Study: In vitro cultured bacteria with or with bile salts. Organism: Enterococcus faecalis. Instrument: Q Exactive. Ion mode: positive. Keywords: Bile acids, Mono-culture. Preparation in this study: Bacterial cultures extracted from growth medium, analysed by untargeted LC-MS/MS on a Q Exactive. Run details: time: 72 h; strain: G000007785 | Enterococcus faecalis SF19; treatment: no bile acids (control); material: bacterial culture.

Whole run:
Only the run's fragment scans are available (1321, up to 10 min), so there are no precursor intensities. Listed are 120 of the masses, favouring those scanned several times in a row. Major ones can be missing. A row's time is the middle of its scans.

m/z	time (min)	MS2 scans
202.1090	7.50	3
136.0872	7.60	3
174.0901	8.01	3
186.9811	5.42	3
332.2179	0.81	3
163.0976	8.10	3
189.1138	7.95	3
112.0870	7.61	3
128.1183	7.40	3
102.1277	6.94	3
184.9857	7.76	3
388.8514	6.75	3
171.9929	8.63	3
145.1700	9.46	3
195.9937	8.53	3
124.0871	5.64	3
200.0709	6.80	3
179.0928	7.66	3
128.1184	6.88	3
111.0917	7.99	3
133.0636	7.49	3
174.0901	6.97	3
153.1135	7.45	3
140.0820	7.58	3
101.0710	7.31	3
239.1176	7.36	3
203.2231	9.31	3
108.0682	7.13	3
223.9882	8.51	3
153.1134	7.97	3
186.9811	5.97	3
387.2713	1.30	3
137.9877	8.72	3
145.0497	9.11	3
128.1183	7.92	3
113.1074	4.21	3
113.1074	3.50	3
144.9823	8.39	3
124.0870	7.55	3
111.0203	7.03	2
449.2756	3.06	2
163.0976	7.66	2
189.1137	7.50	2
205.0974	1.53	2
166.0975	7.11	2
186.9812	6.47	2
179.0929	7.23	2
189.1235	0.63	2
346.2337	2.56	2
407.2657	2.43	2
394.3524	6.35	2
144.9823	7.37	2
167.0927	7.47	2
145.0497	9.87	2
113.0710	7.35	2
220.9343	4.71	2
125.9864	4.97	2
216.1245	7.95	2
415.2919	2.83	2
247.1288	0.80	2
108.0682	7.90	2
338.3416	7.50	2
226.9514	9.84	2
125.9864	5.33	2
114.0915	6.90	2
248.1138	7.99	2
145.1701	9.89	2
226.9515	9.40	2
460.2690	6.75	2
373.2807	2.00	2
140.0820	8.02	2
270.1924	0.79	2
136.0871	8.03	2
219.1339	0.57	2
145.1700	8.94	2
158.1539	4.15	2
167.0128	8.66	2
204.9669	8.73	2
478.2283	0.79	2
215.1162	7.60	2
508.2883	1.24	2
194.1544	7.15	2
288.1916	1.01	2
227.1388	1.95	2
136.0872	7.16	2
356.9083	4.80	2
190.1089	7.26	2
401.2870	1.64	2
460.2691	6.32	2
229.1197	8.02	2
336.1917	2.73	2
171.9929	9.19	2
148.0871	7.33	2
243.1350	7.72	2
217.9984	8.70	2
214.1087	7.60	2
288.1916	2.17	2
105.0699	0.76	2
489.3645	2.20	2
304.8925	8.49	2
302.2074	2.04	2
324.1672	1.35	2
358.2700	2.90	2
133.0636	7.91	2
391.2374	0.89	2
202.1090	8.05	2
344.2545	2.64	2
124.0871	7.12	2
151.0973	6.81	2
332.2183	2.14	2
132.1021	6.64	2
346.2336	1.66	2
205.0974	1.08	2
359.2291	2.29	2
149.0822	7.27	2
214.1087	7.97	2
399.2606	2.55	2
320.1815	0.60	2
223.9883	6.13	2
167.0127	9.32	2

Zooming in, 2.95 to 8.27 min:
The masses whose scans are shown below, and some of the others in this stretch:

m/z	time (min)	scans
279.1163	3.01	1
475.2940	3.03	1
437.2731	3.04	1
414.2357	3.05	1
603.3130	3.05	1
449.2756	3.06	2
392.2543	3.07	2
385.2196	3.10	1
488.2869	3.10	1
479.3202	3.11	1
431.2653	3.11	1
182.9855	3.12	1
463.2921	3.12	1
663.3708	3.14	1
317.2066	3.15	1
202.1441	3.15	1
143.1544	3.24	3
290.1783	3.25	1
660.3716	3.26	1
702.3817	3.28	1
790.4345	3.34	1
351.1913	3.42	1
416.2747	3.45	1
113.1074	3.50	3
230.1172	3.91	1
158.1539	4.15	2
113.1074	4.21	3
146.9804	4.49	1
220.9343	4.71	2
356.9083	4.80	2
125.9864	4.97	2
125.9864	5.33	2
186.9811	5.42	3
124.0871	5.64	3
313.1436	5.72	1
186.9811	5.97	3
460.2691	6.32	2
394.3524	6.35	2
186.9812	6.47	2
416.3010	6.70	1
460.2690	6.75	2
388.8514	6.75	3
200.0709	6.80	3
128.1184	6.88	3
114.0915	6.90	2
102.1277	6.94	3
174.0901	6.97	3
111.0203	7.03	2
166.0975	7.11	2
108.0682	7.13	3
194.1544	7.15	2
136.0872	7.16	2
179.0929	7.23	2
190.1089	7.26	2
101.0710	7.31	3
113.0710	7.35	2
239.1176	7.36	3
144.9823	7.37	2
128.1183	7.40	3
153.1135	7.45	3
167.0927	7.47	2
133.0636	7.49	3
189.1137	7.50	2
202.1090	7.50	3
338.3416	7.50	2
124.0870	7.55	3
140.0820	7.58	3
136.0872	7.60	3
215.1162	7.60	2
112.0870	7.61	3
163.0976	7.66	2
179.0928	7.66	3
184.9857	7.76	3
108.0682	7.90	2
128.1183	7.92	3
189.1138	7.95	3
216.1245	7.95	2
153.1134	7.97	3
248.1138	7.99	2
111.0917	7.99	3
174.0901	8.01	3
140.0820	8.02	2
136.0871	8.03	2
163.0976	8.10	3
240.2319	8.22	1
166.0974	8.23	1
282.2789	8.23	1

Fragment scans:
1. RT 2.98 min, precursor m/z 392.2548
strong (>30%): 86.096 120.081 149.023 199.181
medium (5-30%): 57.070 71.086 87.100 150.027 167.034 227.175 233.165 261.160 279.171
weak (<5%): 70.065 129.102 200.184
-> Assigned ions: 233.165 C14H21N2O+, 199.181 C11H23N2O+, 149.023 C8H5O3+, 120.081 C8H10N+, 86.096 C5H12N+, 71.086 C5H11+. Tentatively Leu-Leu-Phe, CC(C)CC(N)C(=O)NC(CC(C)C)C(=O)NC(Cc1ccccc1)C(=O)O or a related isomer (C21H33N3O4, [M+H]+). Confidence 0.52. Class: Polypeptides.
Structure candidates for C21H33N3O4 [M+H]+, most likely first:
Leu-Leu-Phe, CC(C)CC(N)C(=O)NC(CC(C)C)C(=O)NC(Cc1ccccc1)C(=O)O 23%
Leu-Ile-Phe, CCC(C)C(NC(=O)C(N)CC(C)C)C(=O)NC(Cc1ccccc1)C(=O)O 10%
Ile-Leu-Phe, CCC(C)C(N)C(=O)NC(CC(C)C)C(=O)NC(Cc1ccccc1)C(=O)O 6%
Ile-Ile-Phe, CCC(C)C(N)C(=O)NC(C(=O)NC(Cc1ccccc1)C(=O)O)C(C)CC 6%
something else 55%

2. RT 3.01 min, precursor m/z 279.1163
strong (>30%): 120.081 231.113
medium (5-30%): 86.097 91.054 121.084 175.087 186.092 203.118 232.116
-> Fragment formulas: 231.113 C13H15N2O2+, 203.118 C12H15N2O+, 175.087 C10H11N2O+, 120.081 C8H10N+, 91.054 C7H7+, 86.097 C5H12N+. Ion C14H19N2O2S+, likely [M+H]+ of C14H18N2O2S; structure open. Confidence 0.95. Class: Carboxylic acids and derivatives.
Structure candidates for C14H18N2O2S [M+H]+, most likely first:
3-benzyl-6-(2-methylsulfanylethyl)piperazine-2,5-dione, CSCCC1NC(=O)C(Cc2ccccc2)NC1=O (in silico) 21%
something else 79%

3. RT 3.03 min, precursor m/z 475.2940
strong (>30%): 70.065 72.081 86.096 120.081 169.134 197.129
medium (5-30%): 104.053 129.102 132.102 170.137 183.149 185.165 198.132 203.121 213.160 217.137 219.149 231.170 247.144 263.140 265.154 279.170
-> By mass alone: 169.134 C9H17N2O+, 120.081 C8H10N+, 86.096 C5H12N+, 72.081 C4H10N+, 70.065 C4H8N+. Often a marker: 120.081 (phenylalanine immonium), 86.096 (leucine or isoleucine immonium), 70.065 (proline immonium); isomers are possible. Ranked ion formulas (unconfirmed): C22H43N4O5S+, score 0.09. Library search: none.

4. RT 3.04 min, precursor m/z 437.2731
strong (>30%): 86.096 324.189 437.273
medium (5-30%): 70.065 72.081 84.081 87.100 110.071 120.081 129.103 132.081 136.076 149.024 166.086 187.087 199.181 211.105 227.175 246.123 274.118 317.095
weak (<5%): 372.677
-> Ion C20H38N4NaO5+, likely [M+Na]+ of C20H38N4O5; structure open. This ion alone may not settle the call. Confidence 0.71.

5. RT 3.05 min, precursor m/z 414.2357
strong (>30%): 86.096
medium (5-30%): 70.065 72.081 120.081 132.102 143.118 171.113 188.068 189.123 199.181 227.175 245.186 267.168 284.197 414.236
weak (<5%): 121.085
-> Comes out with scan 1, and the two masses fit one molecule, C21H33N3O4, as [M+H]+ there and [M+Na]+ here. Going by this scan only: Tentatively Leu-Phe-Ile, CCC(C)C(NC(=O)C(Cc1ccccc1)NC(=O)C(N)CC(C)C)C(=O)O or a related isomer (C21H33N3O4, [M+Na]+). This ion alone may not settle the call. Confidence 0.51.

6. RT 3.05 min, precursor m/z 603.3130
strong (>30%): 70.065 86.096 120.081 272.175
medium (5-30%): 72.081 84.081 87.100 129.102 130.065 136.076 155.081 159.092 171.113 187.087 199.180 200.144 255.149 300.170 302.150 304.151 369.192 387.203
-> Peaks explained: 272.175 C16H22N3O+, 255.149 C16H19N2O+, 120.081 C8H10N+, 86.096 C5H12N+, 72.081 C4H10N+, 70.065 C4H8N+. Ion C29H43N6O8+, likely [M+H]+ of C29H42N6O8; structure open. Confidence 0.93. Class: Polypeptides.

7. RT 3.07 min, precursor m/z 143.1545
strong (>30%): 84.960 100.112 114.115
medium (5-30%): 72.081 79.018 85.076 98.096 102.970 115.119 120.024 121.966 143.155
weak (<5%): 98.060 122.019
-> Peaks explained: 100.112 C6H14N+, 72.081 C4H10N+. Ion C8H19N2+, likely [M+H]+ of C8H18N2; structure open. Confidence 0.74.

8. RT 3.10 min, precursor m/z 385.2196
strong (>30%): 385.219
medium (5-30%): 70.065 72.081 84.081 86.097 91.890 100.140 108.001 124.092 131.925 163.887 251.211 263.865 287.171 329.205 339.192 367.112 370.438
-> By mass alone: 86.097 C5H12N+, 84.081 C5H10N+, 72.081 C4H10N+, 70.065 C4H8N+. Often a marker: 86.097 (leucine or isoleucine immonium), 84.081 (lysine or pipecolate immonium), 70.065 (proline immonium); isomers are possible. No confident formula. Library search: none.

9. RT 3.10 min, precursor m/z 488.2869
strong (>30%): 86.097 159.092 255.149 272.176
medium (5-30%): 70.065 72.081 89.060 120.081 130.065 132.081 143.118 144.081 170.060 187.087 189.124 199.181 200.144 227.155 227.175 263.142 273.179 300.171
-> Peaks explained: 300.171 C17H22N3O2+, 272.176 C16H22N3O+, 255.149 C16H19N2O+, 199.181 C11H23N2O+, 159.092 C10H11N2+, 86.097 C5H12N+. Ion C25H38N5O5+, likely [M+H]+ of C25H37N5O5; structure open. Confidence 0.97. Class: Polypeptides.

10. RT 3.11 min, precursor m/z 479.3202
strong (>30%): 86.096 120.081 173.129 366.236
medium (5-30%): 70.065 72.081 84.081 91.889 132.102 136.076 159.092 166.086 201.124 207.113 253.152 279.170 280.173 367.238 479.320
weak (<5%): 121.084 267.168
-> Fragments: 366.236 C17H33N3NaO4+, 279.170 C15H23N2O3+, 201.124 C9H17N2O3+, 173.129 C8H17N2O2+, 120.081 C8H10N+, 86.096 C5H12N+. Ion formula probably C23H44N4NaO5+. Confidence 0.51.

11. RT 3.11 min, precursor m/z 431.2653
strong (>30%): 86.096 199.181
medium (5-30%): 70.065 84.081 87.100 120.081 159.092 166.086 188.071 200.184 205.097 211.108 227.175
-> Assigned product ions: 199.181 C11H23N2O+, 188.071 C11H10NO2+, 86.096 C5H12N+. Ion C23H35N4O4+, likely [M+H]+ of C23H34N4O4; structure open. Confidence 0.99. Class: Polypeptides.
Structure candidates for C23H34N4O4 [M+H]+, most likely first:
CC(C)CC(N)C(=O)NC(CC(C)C)C(=O)NC(Cc1c[nH]c2ccccc12)C(=O)O 17%
CCC(C)C(N)C(=O)NC(CC(C)C)C(=O)NC(Cc1c[nH]c2ccccc12)C(=O)O 12%
CCC(C)C(NC(=O)C(N)CC(C)C)C(=O)NC(Cc1c[nH]c2ccccc12)C(=O)O 10%
CCC(C)C(N)C(=O)NC(C(=O)NC(Cc1c[nH]c2ccccc12)C(=O)O)C(C)CC 8%
something else 53%

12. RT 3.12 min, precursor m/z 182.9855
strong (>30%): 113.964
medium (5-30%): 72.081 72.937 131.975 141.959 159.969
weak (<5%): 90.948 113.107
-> Likely inorganic or metal-containing ion. Confidence 0.80.

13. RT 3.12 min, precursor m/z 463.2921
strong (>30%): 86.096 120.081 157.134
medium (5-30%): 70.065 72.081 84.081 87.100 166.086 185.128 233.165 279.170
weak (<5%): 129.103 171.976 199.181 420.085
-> Fragment formulas: 157.134 C8H17N2O+, 120.081 C8H10N+, 86.096 C5H12N+. Ion C24H39N4O5+, likely [M+H]+ of C24H38N4O5; structure open. Confidence 0.96. Class: Polypeptides.

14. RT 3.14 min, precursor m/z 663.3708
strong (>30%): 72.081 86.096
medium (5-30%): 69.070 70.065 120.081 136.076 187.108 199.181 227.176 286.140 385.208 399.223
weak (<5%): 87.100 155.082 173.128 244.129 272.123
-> Peaks explained: 86.096 C5H12N+, 72.081 C4H10N+. Ion C32H51N6O9+, likely [M+H]+ of C32H50N6O9; structure open. Confidence 0.98.

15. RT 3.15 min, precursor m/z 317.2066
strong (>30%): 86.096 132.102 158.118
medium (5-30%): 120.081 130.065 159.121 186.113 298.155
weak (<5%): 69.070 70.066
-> Fragments: 186.113 C9H16NO3+, 158.118 C8H16NO2+, 132.102 C6H14NO2+, 130.065 C9H8N+, 120.081 C8H10N+, 86.096 C5H12N+. Ion C15H29N2O5+, likely [M+H]+ of C15H28N2O5; structure open. Confidence 0.97.

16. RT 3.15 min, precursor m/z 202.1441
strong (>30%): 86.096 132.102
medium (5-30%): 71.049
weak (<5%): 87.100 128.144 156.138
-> Assigned ions: 156.138 C9H18NO+, 132.102 C6H14NO2+, 128.144 C8H18N+, 86.096 C5H12N+, 71.049 C4H7O+. Ion C10H20NO3+, likely [M+H]+ of C10H19NO3; structure open. Confidence 0.98. Class: Carboxylic acids and derivatives.

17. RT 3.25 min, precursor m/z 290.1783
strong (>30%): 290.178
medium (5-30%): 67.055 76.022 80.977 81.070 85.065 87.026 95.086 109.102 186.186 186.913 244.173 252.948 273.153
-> Peaks explained: 186.186 C11H24NO+, 95.086 C7H11+. Ion C14H28NO3S+, likely [M+H]+ of C14H27NO3S; structure open. Confidence 0.94. Class: Carboxylic acids and derivatives.
Structure candidates for C14H27NO3S [M+H]+, most likely first:
3-sulfanyl-2-(undecanoylamino)propanoic acid, CCCCCCCCCCC(=O)NC(CS)C(=O)O (in silico) 5%
O=C(O)C1CSC(CCCCCCCCCCO)N1 (in silico) 4%
O=C(O)C(CS)NCC=CCCCCCCCCO (in silico) 4%
something else 87%

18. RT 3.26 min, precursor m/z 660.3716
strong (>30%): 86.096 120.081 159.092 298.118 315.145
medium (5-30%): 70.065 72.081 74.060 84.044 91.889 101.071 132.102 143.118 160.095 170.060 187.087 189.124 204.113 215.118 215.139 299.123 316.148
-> Fragments: 159.092 C10H11N2+, 120.081 C8H10N+, 86.096 C5H12N+. Ion C32H50N7O8+, likely [M+H]+ of C32H49N7O8; structure open. Confidence 0.94.

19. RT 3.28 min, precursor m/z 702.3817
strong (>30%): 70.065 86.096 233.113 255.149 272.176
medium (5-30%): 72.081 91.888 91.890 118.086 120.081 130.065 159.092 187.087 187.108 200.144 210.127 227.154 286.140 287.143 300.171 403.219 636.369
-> Assigned product ions: 272.176 C16H22N3O+, 86.096 C5H12N+. Ion C34H52N7O9+, likely [M+H]+ of C34H51N7O9; structure open. Confidence 0.94. Class: Polypeptides.

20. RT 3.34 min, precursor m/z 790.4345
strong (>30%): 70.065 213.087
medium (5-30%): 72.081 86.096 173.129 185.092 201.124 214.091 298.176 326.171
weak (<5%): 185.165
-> Ion C38H60N7O11+, likely [M+H]+ of C38H59N7O11; structure open. Confidence 0.90.

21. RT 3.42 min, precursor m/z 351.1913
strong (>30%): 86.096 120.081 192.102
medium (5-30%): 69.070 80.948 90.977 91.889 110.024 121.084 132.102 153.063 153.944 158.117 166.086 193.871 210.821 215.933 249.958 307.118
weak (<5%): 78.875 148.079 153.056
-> Fragments: 192.102 C11H14NO2+, 120.081 C8H10N+. Ion C18H27N2O5+, likely [M+H]+ of C18H26N2O5; structure open. Confidence 0.95.

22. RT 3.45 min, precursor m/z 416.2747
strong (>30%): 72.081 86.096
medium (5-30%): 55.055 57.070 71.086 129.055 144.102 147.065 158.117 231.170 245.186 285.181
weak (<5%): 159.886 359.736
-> Assigned product ions: 231.170 C11H23N2O3+, 158.117 C8H16NO2+, 86.096 C5H12N+, 72.081 C4H10N+. Ion C20H38N3O6+, likely [M+H]+ of C20H37N3O6; structure open. Confidence 0.95.

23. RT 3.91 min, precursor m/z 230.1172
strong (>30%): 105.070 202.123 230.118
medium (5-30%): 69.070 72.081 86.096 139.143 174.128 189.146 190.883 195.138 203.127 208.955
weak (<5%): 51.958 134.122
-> Peaks explained: 202.123 C13H16NO+, 105.070 C8H9+. The ion is C14H16NO2+. Confidence 0.97.

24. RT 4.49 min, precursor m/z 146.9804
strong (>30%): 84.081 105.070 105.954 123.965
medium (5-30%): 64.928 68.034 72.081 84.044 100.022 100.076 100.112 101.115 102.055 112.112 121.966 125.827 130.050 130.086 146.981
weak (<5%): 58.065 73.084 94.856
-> Likely inorganic or metal-containing ion. A better scan would help confirm this. Confidence 0.78.

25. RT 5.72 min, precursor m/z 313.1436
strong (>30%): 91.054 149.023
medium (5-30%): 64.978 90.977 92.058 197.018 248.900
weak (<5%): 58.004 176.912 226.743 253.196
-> Fragments: 149.023 C8H5O3+, 91.054 C7H7+. Benzyl butyl phthalate, CCCCOC(=O)c1ccccc1C(=O)OCc1ccccc1 or a close isomer (C19H20O4, [M+H]+). Confidence 0.90. Class: Benzene and substituted derivatives.

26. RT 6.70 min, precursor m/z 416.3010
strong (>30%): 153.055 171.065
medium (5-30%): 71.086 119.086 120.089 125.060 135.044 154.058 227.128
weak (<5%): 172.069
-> Peaks explained: 171.065 C8H11O4+, 153.055 C8H9O3+. The ion is C22H42NO6+. Confidence 0.94. Class: Carboxylic acids and derivatives.

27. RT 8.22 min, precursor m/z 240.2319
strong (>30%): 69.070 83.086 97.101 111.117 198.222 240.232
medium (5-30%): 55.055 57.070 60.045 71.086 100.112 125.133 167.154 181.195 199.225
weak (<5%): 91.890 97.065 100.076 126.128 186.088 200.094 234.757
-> The ion is C15H30NO+. Confidence 1.00.

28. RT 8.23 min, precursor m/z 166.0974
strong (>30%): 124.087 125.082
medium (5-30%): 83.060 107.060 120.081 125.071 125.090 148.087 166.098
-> Peaks explained: 148.087 C8H10N3+, 125.071 C6H9N2O+, 124.087 C6H10N3+, 83.060 C4H7N2+. Ion C8H12N3O+, likely [M+H]+ of C8H11N3O; structure open. Confidence 0.90.
Structure candidates for C8H11N3O [M+H]+, most likely first:
N-(2,5-dimethylpyrimidin-4-yl)acetamide, CC(=O)Nc1nc(C)ncc1C (in silico) 9%
CC(=O)Nc1cnc(C)nc1C (in silico) 4%
CC(=O)Nc1nc(C)cnc1C (in silico) 4%
something else 83%

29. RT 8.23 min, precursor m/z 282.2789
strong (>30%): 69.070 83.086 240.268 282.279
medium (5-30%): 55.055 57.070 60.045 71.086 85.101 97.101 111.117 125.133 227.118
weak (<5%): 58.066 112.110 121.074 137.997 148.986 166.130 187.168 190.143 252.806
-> Fragment formulas: 240.268 C16H34N+, 111.117 C8H15+, 97.101 C7H13+, 83.086 C6H11+, 69.070 C5H9+, 60.045 C2H6NO+. The ion is C18H36NO+. Confidence 1.00.
Structure candidates, most likely first:
N-[(E)-hexadec-2-enyl]acetamide, CCCCCCCCCCCCCC=CCNC(C)=O as [M+H]+ 44%
N-[(2S,3R)-3-hydroxyhexadecan-2-yl]acetamide, CCCCCCCCCCCCCC(O)C(C)NC(C)=O as [M+H-H2O]+ 8%
something else 48%

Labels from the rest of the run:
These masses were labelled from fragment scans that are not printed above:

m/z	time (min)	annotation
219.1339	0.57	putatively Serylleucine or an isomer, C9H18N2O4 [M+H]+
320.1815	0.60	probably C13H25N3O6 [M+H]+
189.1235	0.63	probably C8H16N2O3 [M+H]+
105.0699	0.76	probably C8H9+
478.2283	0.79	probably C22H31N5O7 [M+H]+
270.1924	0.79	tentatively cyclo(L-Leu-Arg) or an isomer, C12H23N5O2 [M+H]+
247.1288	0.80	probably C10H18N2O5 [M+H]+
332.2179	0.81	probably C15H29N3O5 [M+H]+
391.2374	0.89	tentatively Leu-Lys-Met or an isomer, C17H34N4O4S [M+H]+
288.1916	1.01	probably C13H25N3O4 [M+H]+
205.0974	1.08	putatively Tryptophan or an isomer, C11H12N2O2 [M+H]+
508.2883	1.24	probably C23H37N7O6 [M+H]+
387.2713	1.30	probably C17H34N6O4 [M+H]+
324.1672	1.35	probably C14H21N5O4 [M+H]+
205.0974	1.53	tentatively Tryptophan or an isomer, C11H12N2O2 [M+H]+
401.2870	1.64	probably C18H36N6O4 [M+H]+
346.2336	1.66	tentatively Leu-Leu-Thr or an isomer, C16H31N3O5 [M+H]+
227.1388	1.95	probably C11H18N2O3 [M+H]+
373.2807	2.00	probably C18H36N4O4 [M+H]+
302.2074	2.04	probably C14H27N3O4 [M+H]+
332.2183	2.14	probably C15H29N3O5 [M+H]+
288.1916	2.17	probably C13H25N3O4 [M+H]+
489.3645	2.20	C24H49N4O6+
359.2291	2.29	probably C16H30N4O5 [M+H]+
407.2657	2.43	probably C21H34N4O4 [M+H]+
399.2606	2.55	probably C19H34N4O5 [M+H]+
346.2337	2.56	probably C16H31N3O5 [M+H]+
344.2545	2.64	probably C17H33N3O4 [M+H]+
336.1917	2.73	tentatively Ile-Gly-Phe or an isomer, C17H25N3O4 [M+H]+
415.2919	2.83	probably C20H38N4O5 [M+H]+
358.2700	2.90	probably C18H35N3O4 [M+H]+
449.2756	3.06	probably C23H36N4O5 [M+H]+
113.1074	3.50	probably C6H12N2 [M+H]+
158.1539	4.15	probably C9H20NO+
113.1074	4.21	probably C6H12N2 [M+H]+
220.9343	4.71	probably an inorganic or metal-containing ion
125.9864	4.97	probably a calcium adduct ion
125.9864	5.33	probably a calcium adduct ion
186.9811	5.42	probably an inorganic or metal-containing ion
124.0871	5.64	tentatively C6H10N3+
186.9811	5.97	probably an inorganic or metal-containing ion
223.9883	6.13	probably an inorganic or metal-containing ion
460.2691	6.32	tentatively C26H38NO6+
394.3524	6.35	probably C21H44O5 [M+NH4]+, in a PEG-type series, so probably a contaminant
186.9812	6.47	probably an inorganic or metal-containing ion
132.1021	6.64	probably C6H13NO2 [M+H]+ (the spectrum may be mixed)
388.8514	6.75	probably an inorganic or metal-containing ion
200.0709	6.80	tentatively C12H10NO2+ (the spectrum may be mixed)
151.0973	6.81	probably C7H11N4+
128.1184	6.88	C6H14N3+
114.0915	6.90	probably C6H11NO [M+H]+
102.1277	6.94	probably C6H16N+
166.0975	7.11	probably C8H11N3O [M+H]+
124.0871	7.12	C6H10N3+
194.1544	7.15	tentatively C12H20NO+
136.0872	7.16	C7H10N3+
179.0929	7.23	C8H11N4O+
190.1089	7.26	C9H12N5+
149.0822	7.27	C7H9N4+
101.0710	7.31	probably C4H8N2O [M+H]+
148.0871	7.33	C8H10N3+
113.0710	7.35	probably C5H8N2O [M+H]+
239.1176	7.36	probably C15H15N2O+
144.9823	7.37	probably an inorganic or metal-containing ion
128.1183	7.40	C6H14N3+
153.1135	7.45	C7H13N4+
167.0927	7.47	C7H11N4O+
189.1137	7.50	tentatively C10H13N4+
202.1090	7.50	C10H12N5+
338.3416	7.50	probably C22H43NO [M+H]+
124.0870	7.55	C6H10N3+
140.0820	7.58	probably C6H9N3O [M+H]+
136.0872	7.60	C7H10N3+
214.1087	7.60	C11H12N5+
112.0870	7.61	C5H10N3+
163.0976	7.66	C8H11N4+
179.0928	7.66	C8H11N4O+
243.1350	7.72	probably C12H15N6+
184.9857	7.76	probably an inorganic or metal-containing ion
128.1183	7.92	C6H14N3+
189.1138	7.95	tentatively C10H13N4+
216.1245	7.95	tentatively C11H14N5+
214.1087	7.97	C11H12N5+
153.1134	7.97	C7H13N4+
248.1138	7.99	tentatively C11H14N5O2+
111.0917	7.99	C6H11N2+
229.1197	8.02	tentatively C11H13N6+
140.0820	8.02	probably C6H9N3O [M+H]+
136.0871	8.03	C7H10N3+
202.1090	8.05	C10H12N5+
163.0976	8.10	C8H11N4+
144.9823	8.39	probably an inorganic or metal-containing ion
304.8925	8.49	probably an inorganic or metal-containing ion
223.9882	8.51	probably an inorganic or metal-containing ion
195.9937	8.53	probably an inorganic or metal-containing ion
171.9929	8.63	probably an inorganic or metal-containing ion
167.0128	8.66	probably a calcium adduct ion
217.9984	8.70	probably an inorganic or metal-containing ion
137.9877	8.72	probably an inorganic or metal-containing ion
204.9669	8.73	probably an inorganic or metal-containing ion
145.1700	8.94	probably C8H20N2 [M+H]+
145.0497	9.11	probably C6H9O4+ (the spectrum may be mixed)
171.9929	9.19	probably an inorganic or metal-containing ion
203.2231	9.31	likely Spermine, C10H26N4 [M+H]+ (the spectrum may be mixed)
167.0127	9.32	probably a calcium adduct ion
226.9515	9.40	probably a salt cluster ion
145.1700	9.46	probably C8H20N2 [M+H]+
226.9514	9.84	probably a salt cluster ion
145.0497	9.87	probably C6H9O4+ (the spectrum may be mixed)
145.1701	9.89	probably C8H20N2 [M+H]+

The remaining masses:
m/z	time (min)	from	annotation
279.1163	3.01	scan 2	probably C14H18N2O2S [M+H]+
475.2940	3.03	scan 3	unknown
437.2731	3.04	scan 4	probably C20H38N4O5 [M+Na]+
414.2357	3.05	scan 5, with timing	tentatively Leu-Phe-Ile or an isomer, C21H33N3O4 [M+Na]+, though it may just be [M+Na]+ of the molecule that gives 392.2543 (tentatively Leu-Leu-Phe or an isomer)
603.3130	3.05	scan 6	probably C29H42N6O8 [M+H]+
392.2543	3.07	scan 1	tentatively Leu-Leu-Phe or an isomer, C21H33N3O4 [M+H]+
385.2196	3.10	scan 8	unknown
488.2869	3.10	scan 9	probably C25H37N5O5 [M+H]+
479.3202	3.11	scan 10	tentatively C23H44N4NaO5+
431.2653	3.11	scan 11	probably C23H34N4O4 [M+H]+
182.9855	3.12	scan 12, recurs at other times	probably an inorganic or metal-containing ion (perhaps background, or a peak's tail)
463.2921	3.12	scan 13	probably C24H38N4O5 [M+H]+
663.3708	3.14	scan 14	probably C32H50N6O9 [M+H]+
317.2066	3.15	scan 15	probably C15H28N2O5 [M+H]+
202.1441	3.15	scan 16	probably C10H19NO3 [M+H]+
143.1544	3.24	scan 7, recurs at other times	probably C8H18N2 [M+H]+ (perhaps background, or a peak's tail)
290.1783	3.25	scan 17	probably C14H27NO3S [M+H]+
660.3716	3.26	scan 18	probably C32H49N7O8 [M+H]+
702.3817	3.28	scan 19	probably C34H51N7O9 [M+H]+
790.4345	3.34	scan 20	probably C38H59N7O11 [M+H]+
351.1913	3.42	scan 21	probably C18H26N2O5 [M+H]+
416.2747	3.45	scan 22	probably C20H37N3O6 [M+H]+
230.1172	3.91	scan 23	C14H16NO2+
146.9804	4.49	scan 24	probably an inorganic or metal-containing ion
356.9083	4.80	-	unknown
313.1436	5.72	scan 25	Benzyl butyl phthalate or an isomer, C19H20O4 [M+H]+, usually a lab contaminant
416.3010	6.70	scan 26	C22H42NO6+
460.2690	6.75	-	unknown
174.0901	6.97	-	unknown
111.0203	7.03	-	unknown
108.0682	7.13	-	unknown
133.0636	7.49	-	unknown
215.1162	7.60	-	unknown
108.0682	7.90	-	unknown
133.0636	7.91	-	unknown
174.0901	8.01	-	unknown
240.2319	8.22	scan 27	C15H30NO+
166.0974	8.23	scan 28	probably C8H11N3O [M+H]+
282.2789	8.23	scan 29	C18H36NO+